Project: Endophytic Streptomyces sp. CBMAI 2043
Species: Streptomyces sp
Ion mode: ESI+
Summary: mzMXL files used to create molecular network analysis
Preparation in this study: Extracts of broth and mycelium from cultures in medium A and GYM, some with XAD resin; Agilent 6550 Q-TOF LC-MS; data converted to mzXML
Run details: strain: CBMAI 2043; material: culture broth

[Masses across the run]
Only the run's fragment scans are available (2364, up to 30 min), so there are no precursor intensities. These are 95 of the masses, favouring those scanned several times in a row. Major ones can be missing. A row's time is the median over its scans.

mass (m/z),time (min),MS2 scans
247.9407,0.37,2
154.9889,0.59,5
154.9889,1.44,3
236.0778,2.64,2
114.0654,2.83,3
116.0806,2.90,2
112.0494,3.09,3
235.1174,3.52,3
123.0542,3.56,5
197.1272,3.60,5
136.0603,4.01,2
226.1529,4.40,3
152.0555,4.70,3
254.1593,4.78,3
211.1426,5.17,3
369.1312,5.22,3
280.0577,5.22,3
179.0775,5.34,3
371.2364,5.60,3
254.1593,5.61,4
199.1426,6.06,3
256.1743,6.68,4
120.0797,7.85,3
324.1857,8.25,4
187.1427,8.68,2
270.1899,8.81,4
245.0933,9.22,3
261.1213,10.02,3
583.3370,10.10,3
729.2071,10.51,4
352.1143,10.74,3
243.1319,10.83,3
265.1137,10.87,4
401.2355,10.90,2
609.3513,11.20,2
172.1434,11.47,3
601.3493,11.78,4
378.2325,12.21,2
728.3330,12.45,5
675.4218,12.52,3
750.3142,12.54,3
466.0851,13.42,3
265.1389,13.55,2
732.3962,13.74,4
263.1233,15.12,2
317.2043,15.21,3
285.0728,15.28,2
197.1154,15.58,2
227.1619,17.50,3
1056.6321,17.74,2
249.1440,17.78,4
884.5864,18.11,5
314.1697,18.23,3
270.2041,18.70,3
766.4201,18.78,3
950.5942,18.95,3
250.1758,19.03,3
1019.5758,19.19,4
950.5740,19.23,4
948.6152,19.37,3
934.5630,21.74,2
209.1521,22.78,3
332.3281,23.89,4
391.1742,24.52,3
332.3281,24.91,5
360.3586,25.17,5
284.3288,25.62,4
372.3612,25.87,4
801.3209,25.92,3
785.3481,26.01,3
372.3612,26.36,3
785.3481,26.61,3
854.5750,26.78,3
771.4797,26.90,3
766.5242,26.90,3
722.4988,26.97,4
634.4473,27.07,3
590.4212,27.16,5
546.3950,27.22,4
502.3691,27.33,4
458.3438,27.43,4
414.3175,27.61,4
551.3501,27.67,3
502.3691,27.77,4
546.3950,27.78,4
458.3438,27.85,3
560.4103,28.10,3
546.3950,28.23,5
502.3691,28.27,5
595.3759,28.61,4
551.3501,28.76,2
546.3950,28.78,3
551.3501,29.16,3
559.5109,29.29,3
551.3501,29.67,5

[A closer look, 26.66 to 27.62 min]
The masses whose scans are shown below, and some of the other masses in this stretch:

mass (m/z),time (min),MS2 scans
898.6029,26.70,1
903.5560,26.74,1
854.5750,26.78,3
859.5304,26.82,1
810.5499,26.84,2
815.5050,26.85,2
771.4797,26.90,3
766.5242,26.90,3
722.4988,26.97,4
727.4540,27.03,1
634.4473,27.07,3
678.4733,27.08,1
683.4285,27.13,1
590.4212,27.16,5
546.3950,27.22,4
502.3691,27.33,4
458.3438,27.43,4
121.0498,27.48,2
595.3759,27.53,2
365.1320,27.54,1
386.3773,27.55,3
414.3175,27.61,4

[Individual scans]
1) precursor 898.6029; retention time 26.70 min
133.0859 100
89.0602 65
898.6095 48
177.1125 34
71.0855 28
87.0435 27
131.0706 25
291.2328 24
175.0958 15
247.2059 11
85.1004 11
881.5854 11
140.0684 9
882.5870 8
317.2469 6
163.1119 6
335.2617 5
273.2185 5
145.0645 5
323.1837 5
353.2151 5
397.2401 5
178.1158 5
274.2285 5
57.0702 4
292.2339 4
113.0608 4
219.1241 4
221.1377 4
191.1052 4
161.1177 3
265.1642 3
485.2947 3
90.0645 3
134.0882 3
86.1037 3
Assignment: Tentatively CCCCCCCCCc1ccc(OCCOCCOCCOCCOCCOCCOCCOCCOCCOCCOCCOCCOCCOCCOCCO)cc1 or a related isomer (C45H84O16, [M+NH4]+).
Peak assignments: 57.0702 = C4H9+ | 71.0855 = C5H11+ | 85.1004 = C6H13+ | 87.0435 = C4H7O2+ | 89.0602 = C4H9O2+ | 131.0706 = C6H11O3+ | 133.0859 = C6H13O3+ | 145.0645 = C10H9O+ | 163.1119 = C11H15O+ | 175.0958 = C8H15O4+ | 177.1125 = C8H17O4+ | 247.2059 = C17H27O+ | 291.2328 = C19H31O2+ | 317.2469 = C21H33O2+ | 881.5854 = C45H85O16+ | 898.6095 = precursor
Possible structures for C45H84O16 [M+NH4]+ (probability): CCCCCCCCCc1ccc(OCCOCCOCCOCCOCCOCCOCCOCCOCCOCCOCCOCCOCCOCCOCCO)cc1 (39%) | CCC(C)CCC(CC)c1ccc(OCCOCCOCCOCCOCCOCCOCCOCCOCCOCCOCCOCCOCCOCCOCCO)cc1 (4%) | not listed (57%)

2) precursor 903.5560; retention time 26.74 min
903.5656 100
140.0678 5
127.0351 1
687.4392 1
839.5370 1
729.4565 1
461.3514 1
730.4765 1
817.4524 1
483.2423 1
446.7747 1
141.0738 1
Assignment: Elutes with scan 1, and the two masses fit one molecule, C45H84O16, as [M+NH4]+ there and [M+Na]+ here. So this ion is probably C45H84NaO16+.

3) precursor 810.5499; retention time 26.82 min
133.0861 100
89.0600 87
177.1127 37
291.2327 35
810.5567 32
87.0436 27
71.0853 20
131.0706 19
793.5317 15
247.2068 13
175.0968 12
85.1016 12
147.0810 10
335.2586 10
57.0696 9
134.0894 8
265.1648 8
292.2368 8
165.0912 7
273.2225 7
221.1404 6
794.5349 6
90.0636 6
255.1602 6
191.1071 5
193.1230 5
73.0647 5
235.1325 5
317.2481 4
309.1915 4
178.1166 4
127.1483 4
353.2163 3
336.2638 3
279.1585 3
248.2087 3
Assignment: Tentatively CCCCCCCCCc1ccc(OCCOCCOCCOCCOCCOCCOCCOCCOCCOCCOCCOCCOCCO)cc1 or a related isomer (C41H76O14, [M+NH4]+).
Peak assignments: 57.0696 = C4H9+ | 71.0853 = C5H11+ | 73.0647 = C4H9O+ | 85.1016 = C6H13+ | 87.0436 = C4H7O2+ | 89.0600 = C4H9O2+ | 131.0706 = C6H11O3+ | 133.0861 = C6H13O3+ | 147.0810 = C10H11O+ | 165.0912 = C10H13O2+ | 175.0968 = C8H15O4+ | 177.1127 = C8H17O4+ | 191.1071 = C12H15O2+ | 193.1230 = C12H17O2+ | 235.1325 = C14H19O3+ | 247.2068 = C17H27O+ | 255.1602 = C14H23O4+ | 265.1648 = C12H25O6+ | 273.2225 = C19H29O+ | 291.2327 = C19H31O2+ | 309.1915 = C14H29O7+ | 317.2481 = C21H33O2+ | 335.2586 = C21H35O3+ | 793.5317 = C41H77O14+ | 810.5567 = precursor
Possible structures for C41H76O14 [M+NH4]+ (probability): CCCCCCCCCc1ccc(OCCOCCOCCOCCOCCOCCOCCOCCOCCOCCOCCOCCOCCO)cc1 (23%) | CCCCCCC(C)(C)c1ccc(OCCOCCOCCOCCOCCOCCOCCOCCOCCOCCOCCOCCOCCO)cc1 (5%) | CCC(C)CCC(CC)c1ccc(OCCOCCOCCOCCOCCOCCOCCOCCOCCOCCOCCOCCOCCO)cc1 (5%) | CCCCCC(C)(CC)c1ccc(OCCOCCOCCOCCOCCOCCOCCOCCOCCOCCOCCOCCOCCO)cc1 (3%) | not listed (64%)

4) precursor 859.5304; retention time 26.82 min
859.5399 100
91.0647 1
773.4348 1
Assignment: Ion formula probably C43H80NaO15+. Another ion of the same compound would help confirm this.

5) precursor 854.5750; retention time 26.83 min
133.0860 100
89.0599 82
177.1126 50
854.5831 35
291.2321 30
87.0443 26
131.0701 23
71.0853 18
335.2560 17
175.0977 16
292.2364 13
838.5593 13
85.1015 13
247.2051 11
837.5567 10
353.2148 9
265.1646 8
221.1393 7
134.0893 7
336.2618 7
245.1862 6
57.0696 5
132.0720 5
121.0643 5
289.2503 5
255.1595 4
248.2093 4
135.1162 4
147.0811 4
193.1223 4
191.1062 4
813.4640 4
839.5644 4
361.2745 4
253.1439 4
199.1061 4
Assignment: Tentatively CCCCCCCCCc1ccc(OCCOCCOCCOCCOCCOCCOCCOCCOCCOCCOCCOCCOCCOCCO)cc1 or a related isomer (C43H80O15, [M+NH4]+).
Peak assignments: 57.0696 = C4H9+ | 71.0853 = C5H11+ | 85.1015 = C6H13+ | 87.0443 = C4H7O2+ | 89.0599 = C4H9O2+ | 121.0643 = C8H9O+ | 131.0701 = C6H11O3+ | 133.0860 = C6H13O3+ | 135.1162 = C10H15+ | 175.0977 = C8H15O4+ | 177.1126 = C8H17O4+ | 221.1393 = C10H21O5+ | 247.2051 = C17H27O+ | 255.1595 = C14H23O4+ | 265.1646 = C12H25O6+ | 291.2321 = C19H31O2+ | 837.5567 = C43H81O15+ | 854.5831 = precursor
Possible structures for C43H80O15 [M+NH4]+ (probability): CCCCCCCCCc1ccc(OCCOCCOCCOCCOCCOCCOCCOCCOCCOCCOCCOCCOCCOCCO)cc1 (41%) | CCCCCCC(C)(C)c1ccc(OCCOCCOCCOCCOCCOCCOCCOCCOCCOCCOCCOCCOCCOCCO)cc1 (19%) | not listed (40%)

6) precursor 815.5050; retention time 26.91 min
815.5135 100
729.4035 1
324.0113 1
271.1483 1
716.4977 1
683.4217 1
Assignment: Comes out with scan 3, and together they fit one molecule, C41H76O14, as [M+NH4]+ there and [M+Na]+ here. Tentatively CCCCCCCCCc1ccc(OCCOCCOCCOCCOCCOCCOCCOCCOCCOCCOCCOCCOCCO)cc1 or a related isomer (C41H76O14, [M+Na]+). Another ion of the same compound would help confirm this.
Peak assignments: 271.1483 = C21H19+ | 729.4035 = C35H62NaO14+ | 815.5135 = precursor

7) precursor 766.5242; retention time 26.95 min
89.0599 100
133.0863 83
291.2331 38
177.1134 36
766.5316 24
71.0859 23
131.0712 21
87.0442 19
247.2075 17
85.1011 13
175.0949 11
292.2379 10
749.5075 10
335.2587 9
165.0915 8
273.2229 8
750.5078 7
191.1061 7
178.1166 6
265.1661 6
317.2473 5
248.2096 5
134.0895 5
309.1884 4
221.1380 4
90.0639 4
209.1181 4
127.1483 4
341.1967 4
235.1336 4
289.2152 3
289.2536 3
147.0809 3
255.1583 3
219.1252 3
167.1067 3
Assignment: Tentatively CCCCCCCCCc1ccc(OCCOCCOCCOCCOCCOCCOCCOCCOCCOCCOCCOCCO)cc1 or a related isomer (C39H72O13, [M+NH4]+).
Peak assignments: 71.0859 = C5H11+ | 85.1011 = C6H13+ | 87.0442 = C4H7O2+ | 89.0599 = C4H9O2+ | 131.0712 = C6H11O3+ | 133.0863 = C6H13O3+ | 165.0915 = C10H13O2+ | 191.1061 = C12H15O2+ | 221.1380 = C10H21O5+ | 265.1661 = C12H25O6+ | 273.2229 = C19H29O+ | 291.2331 = C19H31O2+ | 317.2473 = C21H33O2+ | 335.2587 = C21H35O3+ | 749.5075 = C39H73O13+ | 766.5316 = precursor
Possible structures for C39H72O13 [M+NH4]+ (probability): CCCCCCCCCc1ccc(OCCOCCOCCOCCOCCOCCOCCOCCOCCOCCOCCOCCO)cc1 (14%) | CCCCCCC(C)(C)c1ccc(OCCOCCOCCOCCOCCOCCOCCOCCOCCOCCOCCOCCO)cc1 (13%) | not listed (73%)

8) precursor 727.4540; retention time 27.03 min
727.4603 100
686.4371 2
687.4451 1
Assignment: Composition C37H68NaO12+; not identified further. Another ion of the same compound would help confirm this.

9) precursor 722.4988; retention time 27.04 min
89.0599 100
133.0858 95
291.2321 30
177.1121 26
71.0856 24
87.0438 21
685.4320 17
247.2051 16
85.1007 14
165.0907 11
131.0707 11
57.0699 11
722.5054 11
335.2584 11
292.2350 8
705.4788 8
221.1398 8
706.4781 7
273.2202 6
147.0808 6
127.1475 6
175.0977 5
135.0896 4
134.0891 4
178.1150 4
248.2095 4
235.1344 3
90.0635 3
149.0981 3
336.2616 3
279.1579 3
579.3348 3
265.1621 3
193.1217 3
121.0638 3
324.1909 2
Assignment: Tentatively CCCCCCCCCc1ccc(OCCOCCOCCOCCOCCOCCOCCOCCOCCOCCOCCO)cc1 or a related isomer (C37H68O12, [M+NH4]+).
Peak assignments: 57.0699 = C4H9+ | 71.0856 = C5H11+ | 85.1007 = C6H13+ | 87.0438 = C4H7O2+ | 89.0599 = C4H9O2+ | 127.1475 = C9H19+ | 131.0707 = C6H11O3+ | 133.0858 = C6H13O3+ | 147.0808 = C10H11O+ | 165.0907 = C10H13O2+ | 175.0977 = C8H15O4+ | 177.1121 = C8H17O4+ | 221.1398 = C10H21O5+ | 247.2051 = C17H27O+ | 291.2321 = C19H31O2+ | 335.2584 = C21H35O3+ | 705.4788 = C37H69O12+ | 706.4781 = C36H68NO12+ | 722.5054 = precursor
Possible structures for C37H68O12 [M+NH4]+ (probability): CCCCCCCCCc1ccc(OCCOCCOCCOCCOCCOCCOCCOCCOCCOCCOCCO)cc1 (37%) | CCCCCCC(C)(C)c1ccc(OCCOCCOCCOCCOCCOCCOCCOCCOCCOCCOCCO)cc1 (11%) | CCC(C)CCC(CC)c1ccc(OCCOCCOCCOCCOCCOCCOCCOCCOCCOCCOCCO)cc1 (6%) | not listed (46%)

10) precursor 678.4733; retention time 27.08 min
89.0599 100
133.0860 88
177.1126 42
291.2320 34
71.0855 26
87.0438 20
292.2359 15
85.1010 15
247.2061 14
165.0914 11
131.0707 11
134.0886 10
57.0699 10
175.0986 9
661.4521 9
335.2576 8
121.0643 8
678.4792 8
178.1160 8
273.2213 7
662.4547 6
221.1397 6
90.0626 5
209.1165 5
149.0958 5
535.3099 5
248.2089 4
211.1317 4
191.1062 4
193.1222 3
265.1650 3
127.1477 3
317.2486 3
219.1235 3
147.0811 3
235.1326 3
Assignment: Likely formula C35H64O11 ([M+NH4]+, ion C35H68NO11+). Class: Phenol ethers.
Peak assignments: 57.0699 = C4H9+ | 71.0855 = C5H11+ | 85.1010 = C6H13+ | 87.0438 = C4H7O2+ | 89.0599 = C4H9O2+ | 121.0643 = C8H9O+ | 131.0707 = C6H11O3+ | 133.0860 = C6H13O3+ | 149.0958 = C10H13O+ | 165.0914 = C10H13O2+ | 177.1126 = C8H17O4+ | 209.1165 = C12H17O3+ | 221.1397 = C10H21O5+ | 247.2061 = C17H27O+ | 273.2213 = C19H29O+ | 291.2320 = C19H31O2+ | 335.2576 = C21H35O3+ | 535.3099 = C26H47O11+ | 661.4521 = C35H65O11+ | 678.4792 = precursor
Possible structures for C35H64O11 [M+NH4]+ (probability): CCCCCCCCCc1ccc(OCCOCCOCCOCCOCCOCCOCCOCCOCCOCCO)cc1 (29%) | CCCCCCC(C)(C)c1ccc(OCCOCCOCCOCCOCCOCCOCCOCCOCCOCCO)cc1 (14%) | CC(C)C(C)CC(C)(C)c1ccc(OCCOCCOCCOCCOCCOCCOCCOCCOCCOCCO)cc1 (6%) | CC(C)CCCCCCc1ccc(OCCOCCOCCOCCOCCOCCOCCOCCOCCOCCO)cc1 (3%) | not listed (48%)

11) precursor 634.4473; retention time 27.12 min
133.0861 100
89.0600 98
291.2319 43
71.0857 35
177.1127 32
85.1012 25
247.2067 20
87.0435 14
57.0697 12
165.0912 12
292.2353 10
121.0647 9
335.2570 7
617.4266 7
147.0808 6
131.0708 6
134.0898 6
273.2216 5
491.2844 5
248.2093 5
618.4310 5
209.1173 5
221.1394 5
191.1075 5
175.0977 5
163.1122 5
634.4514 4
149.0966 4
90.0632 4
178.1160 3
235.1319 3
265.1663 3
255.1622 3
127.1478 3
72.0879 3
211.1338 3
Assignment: C33H60O10, seen as [M+NH4]+. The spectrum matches Nonoxynol-9, CCCCCCCCCc1ccc(OCCOCCOCCOCCOCCOCCOCCOCCOCCO)cc1 (MSI level 2). Isomers are not excluded.
Peak assignments: 57.0697 = C4H9+ from *CCCC | 71.0857 = C5H11+ from *CCCCC | 85.1012 = C6H13+ from *CCCCCC | 87.0435 = C4H7O2+ | 89.0600 = C4H9O2+ from *CCOCCO | 121.0647 = C8H9O+ | 131.0708 = C6H11O3+ | 133.0861 = C6H13O3+ from *CCOCCOCCO | 147.0808 = C10H11O+ | 149.0966 = C10H13O+ | 163.1122 = C11H15O+ | 165.0912 = C10H13O2+ | 175.0977 = C8H15O4+ | 177.1127 = C8H17O4+ from *CCOCCOCCOCCO | 191.1075 = C12H15O2+ | 209.1173 = C12H17O3+ | 211.1338 = C12H19O3+ | 221.1394 = C10H21O5+ from *CCOCCOCCOCCOCCO | 247.2067 = C17H27O+ from *CCOc1ccc(CCCCCCCCC)cc1 | 273.2216 = C19H29O+ | 291.2319 = C19H31O2+ from *CCOCCOc1ccc(CCCCCCCCC)cc1 | 335.2570 = C21H35O3+ from *CCOCCOCCOc1ccc(CCCCCCCCC)cc1 | 491.2844 = C24H43O10+ from *c1ccc(OCCOCCOCCOCCOCCOCCOCCOCCOCCO)cc1 | 617.4266 = C33H61O10+ | 634.4514 = precursor

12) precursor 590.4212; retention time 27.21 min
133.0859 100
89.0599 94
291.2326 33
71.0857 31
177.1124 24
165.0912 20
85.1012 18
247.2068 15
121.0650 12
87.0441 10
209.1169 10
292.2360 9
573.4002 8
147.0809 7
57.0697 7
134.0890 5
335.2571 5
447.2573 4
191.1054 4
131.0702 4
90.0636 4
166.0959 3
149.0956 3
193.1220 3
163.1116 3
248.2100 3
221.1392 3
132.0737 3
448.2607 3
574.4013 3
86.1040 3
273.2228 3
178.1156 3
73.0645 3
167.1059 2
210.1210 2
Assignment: Tentatively CCCCCCCCCc1ccc(OCCOCCOCCOCCOCCOCCOCCOCCO)cc1 or a related isomer (C31H56O9, [M+NH4]+).
Peak assignments: 57.0697 = C4H9+ | 71.0857 = C5H11+ | 85.1012 = C6H13+ | 87.0441 = C4H7O2+ | 121.0650 = C8H9O+ | 147.0809 = C10H11O+ | 165.0912 = C10H13O2+ | 209.1169 = C12H17O3+ | 247.2068 = C17H27O+ | 291.2326 = C19H31O2+ | 447.2573 = C22H39O9+ | 573.4002 = C31H57O9+
Possible structures for C31H56O9 [M+NH4]+ (probability): CCCCCCCCCc1ccc(OCCOCCOCCOCCOCCOCCOCCOCCO)cc1 (30%) | CCCCCCC(C)(C)c1ccc(OCCOCCOCCOCCOCCOCCOCCOCCO)cc1 (20%) | not listed (50%)

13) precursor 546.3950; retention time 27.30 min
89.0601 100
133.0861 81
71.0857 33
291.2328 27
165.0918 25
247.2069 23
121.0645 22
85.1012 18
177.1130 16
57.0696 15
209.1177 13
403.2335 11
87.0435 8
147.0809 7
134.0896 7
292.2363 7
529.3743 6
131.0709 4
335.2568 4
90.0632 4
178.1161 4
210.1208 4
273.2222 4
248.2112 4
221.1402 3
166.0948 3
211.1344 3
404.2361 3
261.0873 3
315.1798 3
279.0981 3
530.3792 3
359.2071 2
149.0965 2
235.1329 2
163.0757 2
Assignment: Tentatively CCCCCCCCCc1ccc(OCCOCCOCCOCCOCCOCCOCCO)cc1 or a related isomer (C29H52O8, [M+NH4]+). Class: Benzene and substituted derivatives.
Peak assignments: 57.0696 = C4H9+ | 71.0857 = C5H11+ | 85.1012 = C6H13+ | 87.0435 = C4H7O2+ | 121.0645 = C8H9O+ | 131.0709 = C6H11O3+ | 147.0809 = C10H11O+ | 165.0918 = C10H13O2+ | 209.1177 = C12H17O3+ | 247.2069 = C17H27O+ | 291.2328 = C19H31O2+ | 403.2335 = C20H35O8+ | 529.3743 = C29H53O8+
Possible structures for C29H52O8 [M+NH4]+ (probability): CCCCCCCCCc1ccc(OCCOCCOCCOCCOCCOCCOCCO)cc1 (22%) | CCCCCCC(C)(C)c1ccc(OCCOCCOCCOCCOCCOCCOCCO)cc1 (18%) | not listed (60%)

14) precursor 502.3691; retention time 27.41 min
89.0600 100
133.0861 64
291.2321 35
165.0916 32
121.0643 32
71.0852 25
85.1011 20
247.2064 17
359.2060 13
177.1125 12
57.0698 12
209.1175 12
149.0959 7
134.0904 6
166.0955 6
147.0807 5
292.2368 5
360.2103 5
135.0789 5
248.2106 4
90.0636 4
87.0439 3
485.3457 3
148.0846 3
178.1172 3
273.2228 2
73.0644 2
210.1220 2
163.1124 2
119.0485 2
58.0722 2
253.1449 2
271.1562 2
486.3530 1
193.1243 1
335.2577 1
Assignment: Tentatively CCCCCCCCCc1ccc(OCCOCCOCCOCCOCCOCCO)cc1 or a related isomer (C27H48O7, [M+NH4]+).
Peak assignments: 57.0698 = C4H9+ | 71.0852 = C5H11+ | 85.1011 = C6H13+ | 121.0643 = C8H9O+ | 147.0807 = C10H11O+ | 149.0959 = C10H13O+ | 165.0916 = C10H13O2+ | 209.1175 = C12H17O3+ | 247.2064 = C17H27O+ | 359.2060 = C18H31O7+
Possible structures for C27H48O7 [M+NH4]+ (probability): CCCCCCCCCc1ccc(OCCOCCOCCOCCOCCOCCO)cc1 (41%) | CCCCCCC(C)(C)c1ccc(OCCOCCOCCOCCOCCOCCO)cc1 (15%) | CCCCCCCCCc1ccccc1OCCOCCOCCOCCOCCOCCO (5%) | not listed (39%)

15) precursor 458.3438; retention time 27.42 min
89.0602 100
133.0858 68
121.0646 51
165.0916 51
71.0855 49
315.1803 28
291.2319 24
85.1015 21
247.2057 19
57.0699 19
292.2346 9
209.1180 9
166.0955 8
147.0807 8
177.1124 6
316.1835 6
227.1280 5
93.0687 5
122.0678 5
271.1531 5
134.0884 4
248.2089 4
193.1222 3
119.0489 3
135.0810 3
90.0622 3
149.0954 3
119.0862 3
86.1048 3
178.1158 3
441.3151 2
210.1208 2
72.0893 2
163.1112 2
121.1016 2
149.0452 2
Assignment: Likely formula C25H44O6 ([M+NH4]+, ion C25H48NO6+). Class: Benzene and substituted derivatives.
Peak assignments: 57.0699 = C4H9+ | 71.0855 = C5H11+ | 85.1015 = C6H13+ | 121.0646 = C8H9O+ | 147.0807 = C10H11O+ | 165.0916 = C10H13O2+ | 209.1180 = C12H17O3+ | 227.1280 = C12H19O4+ | 247.2057 = C17H27O+ | 271.1531 = C14H23O5+ | 315.1803 = C16H27O6+
Possible structures for C25H44O6 [M+NH4]+ (probability): CCCCCCC(C)(C)c1ccc(OCCOCCOCCOCCOCCO)cc1 (28%) | CCCCCCCCCc1ccc(OCCOCCOCCOCCOCCO)cc1 (14%) | not listed (58%)

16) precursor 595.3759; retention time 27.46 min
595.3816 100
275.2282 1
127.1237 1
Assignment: Composition C31H56NaO9+; not identified further. Another ion of the same compound would help confirm this.

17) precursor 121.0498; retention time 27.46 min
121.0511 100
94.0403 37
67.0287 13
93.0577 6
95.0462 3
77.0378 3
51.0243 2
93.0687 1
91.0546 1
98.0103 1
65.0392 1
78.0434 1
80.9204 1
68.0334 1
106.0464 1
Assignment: Tentatively Purine, c1ncc2nc[nH]c2n1 (C5H4N4, [M+H]+). This scan alone may not settle the call.
Peak assignments: 67.0287 = C3H3N2+ | 94.0403 = C4H4N3+ | 121.0511 = precursor
Possible structures for C5H4N4 [M+H]+ (probability): Purine, c1ncc2nc[nH]c2n1 (66%) | 2,4,7,8-tetrazabicyclo[4.2.1]nona-1(8),2,4,6(9)-tetraene, C1=NC=Nc2cc1[nH]n2 (3%) | not listed (31%)

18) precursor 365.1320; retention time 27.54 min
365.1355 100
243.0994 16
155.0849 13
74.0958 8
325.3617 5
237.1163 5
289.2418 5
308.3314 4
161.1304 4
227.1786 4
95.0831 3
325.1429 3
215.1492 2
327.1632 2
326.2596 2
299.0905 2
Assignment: Small ions: 155.0849 C12H11+, 74.0958 C4H12N+.

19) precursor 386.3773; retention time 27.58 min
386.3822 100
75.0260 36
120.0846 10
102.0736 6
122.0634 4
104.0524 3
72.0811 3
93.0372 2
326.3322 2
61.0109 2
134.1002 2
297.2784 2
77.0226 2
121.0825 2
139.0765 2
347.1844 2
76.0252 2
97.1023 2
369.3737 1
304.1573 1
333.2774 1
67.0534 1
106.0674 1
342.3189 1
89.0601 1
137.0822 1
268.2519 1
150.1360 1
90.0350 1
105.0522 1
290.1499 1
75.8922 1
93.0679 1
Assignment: Small ions: 77.0226 C2H5O3+, 72.0811 C4H10N+.

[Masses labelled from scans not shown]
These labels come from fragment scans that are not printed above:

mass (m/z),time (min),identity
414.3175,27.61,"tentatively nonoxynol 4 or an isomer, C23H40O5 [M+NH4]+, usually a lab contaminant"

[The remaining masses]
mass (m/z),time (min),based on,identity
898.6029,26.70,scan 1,"tentatively CCCCCCCCCc1ccc(OCCOCCOCCOCCOCCOCCOCCOCCOCCOCCOCCOCCOCCOCCOCCO)cc1 or an isomer, C45H84O16 [M+NH4]+, usually a lab contaminant"
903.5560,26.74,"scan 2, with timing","probably [M+Na]+ of the molecule that gives 898.6029 (C45H84O16), usually a lab contaminant"
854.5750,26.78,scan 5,"tentatively CCCCCCCCCc1ccc(OCCOCCOCCOCCOCCOCCOCCOCCOCCOCCOCCOCCOCCOCCO)cc1 or an isomer, C43H80O15 [M+NH4]+, usually a lab contaminant"
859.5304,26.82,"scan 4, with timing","probably [M+Na]+ of the molecule that gives 854.5750 (C43H80O15), usually a lab contaminant"
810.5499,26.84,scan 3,"tentatively CCCCCCCCCc1ccc(OCCOCCOCCOCCOCCOCCOCCOCCOCCOCCOCCOCCOCCO)cc1 or an isomer, C41H76O14 [M+NH4]+, usually a lab contaminant"
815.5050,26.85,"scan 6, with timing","probably [M+Na]+ of the molecule that gives 810.5499 (C41H76O14), usually a lab contaminant"
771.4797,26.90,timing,"probably [M+Na]+ of the molecule that gives 766.5242 (C39H72O13), usually a lab contaminant"
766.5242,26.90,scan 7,"tentatively CCCCCCCCCc1ccc(OCCOCCOCCOCCOCCOCCOCCOCCOCCOCCOCCOCCO)cc1 or an isomer, C39H72O13 [M+NH4]+, usually a lab contaminant"
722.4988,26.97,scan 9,"tentatively CCCCCCCCCc1ccc(OCCOCCOCCOCCOCCOCCOCCOCCOCCOCCOCCO)cc1 or an isomer, C37H68O12 [M+NH4]+, usually a lab contaminant"
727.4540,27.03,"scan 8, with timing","probably [M+Na]+ of the molecule that gives 722.4988 (C37H68O12), usually a lab contaminant"
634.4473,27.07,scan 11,"putatively Nonoxynol-9, C33H60O10 [M+NH4]+, usually a lab contaminant"
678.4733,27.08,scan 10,"probably C35H64O11 [M+NH4]+, in a PEG-type series, so probably a contaminant"
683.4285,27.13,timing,"probably [M+Na]+ of the molecule that gives 678.4733 (C35H64O11), in a PEG-type series, so probably a contaminant"
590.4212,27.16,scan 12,"tentatively CCCCCCCCCc1ccc(OCCOCCOCCOCCOCCOCCOCCOCCO)cc1 or an isomer, C31H56O9 [M+NH4]+, usually a lab contaminant"
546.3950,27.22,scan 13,"tentatively CCCCCCCCCc1ccc(OCCOCCOCCOCCOCCOCCOCCO)cc1 or an isomer, C29H52O8 [M+NH4]+, usually a lab contaminant"
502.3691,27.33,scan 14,"tentatively CCCCCCCCCc1ccc(OCCOCCOCCOCCOCCOCCO)cc1 or an isomer, C27H48O7 [M+NH4]+, usually a lab contaminant"
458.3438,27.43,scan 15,"probably C25H44O6 [M+NH4]+, in a PEG-type series, so probably a contaminant"
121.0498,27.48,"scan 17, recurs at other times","tentatively Purine, C5H4N4 [M+H]+ (perhaps background, or a peak's tail)"
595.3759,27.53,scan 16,probably C31H56NaO9+
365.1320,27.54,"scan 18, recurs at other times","unknown (perhaps background, or a peak's tail)"
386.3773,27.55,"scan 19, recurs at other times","unknown (perhaps background, or a peak's tail)"

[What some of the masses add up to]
- At 26.70 min, 2 masses probably come from one molecule, tentatively CCCCCCCCCc1ccc(OCCOCCOCCOCCOCCOCCOCCOCCOCCOCCOCCOCCOCCOCCOCCO)cc1 or an isomer (C45H84O16), usually a lab contaminant: 898.6029 [M+NH4]+ and 903.5560 [M+Na]+.
- At 26.78 min, 2 masses probably come from one molecule, tentatively CCCCCCCCCc1ccc(OCCOCCOCCOCCOCCOCCOCCOCCOCCOCCOCCOCCOCCOCCO)cc1 or an isomer (C43H80O15), usually a lab contaminant: 854.5750 [M+NH4]+ and 859.5304 [M+Na]+.
- At 26.84 min, 2 masses probably come from one molecule, tentatively CCCCCCCCCc1ccc(OCCOCCOCCOCCOCCOCCOCCOCCOCCOCCOCCOCCOCCO)cc1 or an isomer (C41H76O14), usually a lab contaminant: 810.5499 [M+NH4]+ and 815.5050 [M+Na]+.
- At 26.90 min, 2 masses probably come from one molecule, tentatively CCCCCCCCCc1ccc(OCCOCCOCCOCCOCCOCCOCCOCCOCCOCCOCCOCCO)cc1 or an isomer (C39H72O13), usually a lab contaminant: 766.5242 [M+NH4]+ and 771.4797 [M+Na]+.
- At 26.97 min, 2 masses probably come from one molecule, tentatively CCCCCCCCCc1ccc(OCCOCCOCCOCCOCCOCCOCCOCCOCCOCCOCCO)cc1 or an isomer (C37H68O12), usually a lab contaminant: 722.4988 [M+NH4]+ and 727.4540 [M+Na]+.
- At 27.08 min, 2 masses probably come from one molecule, C35H64O11, in a PEG-type series, so probably a contaminant: 678.4733 [M+NH4]+ and 683.4285 [M+Na]+.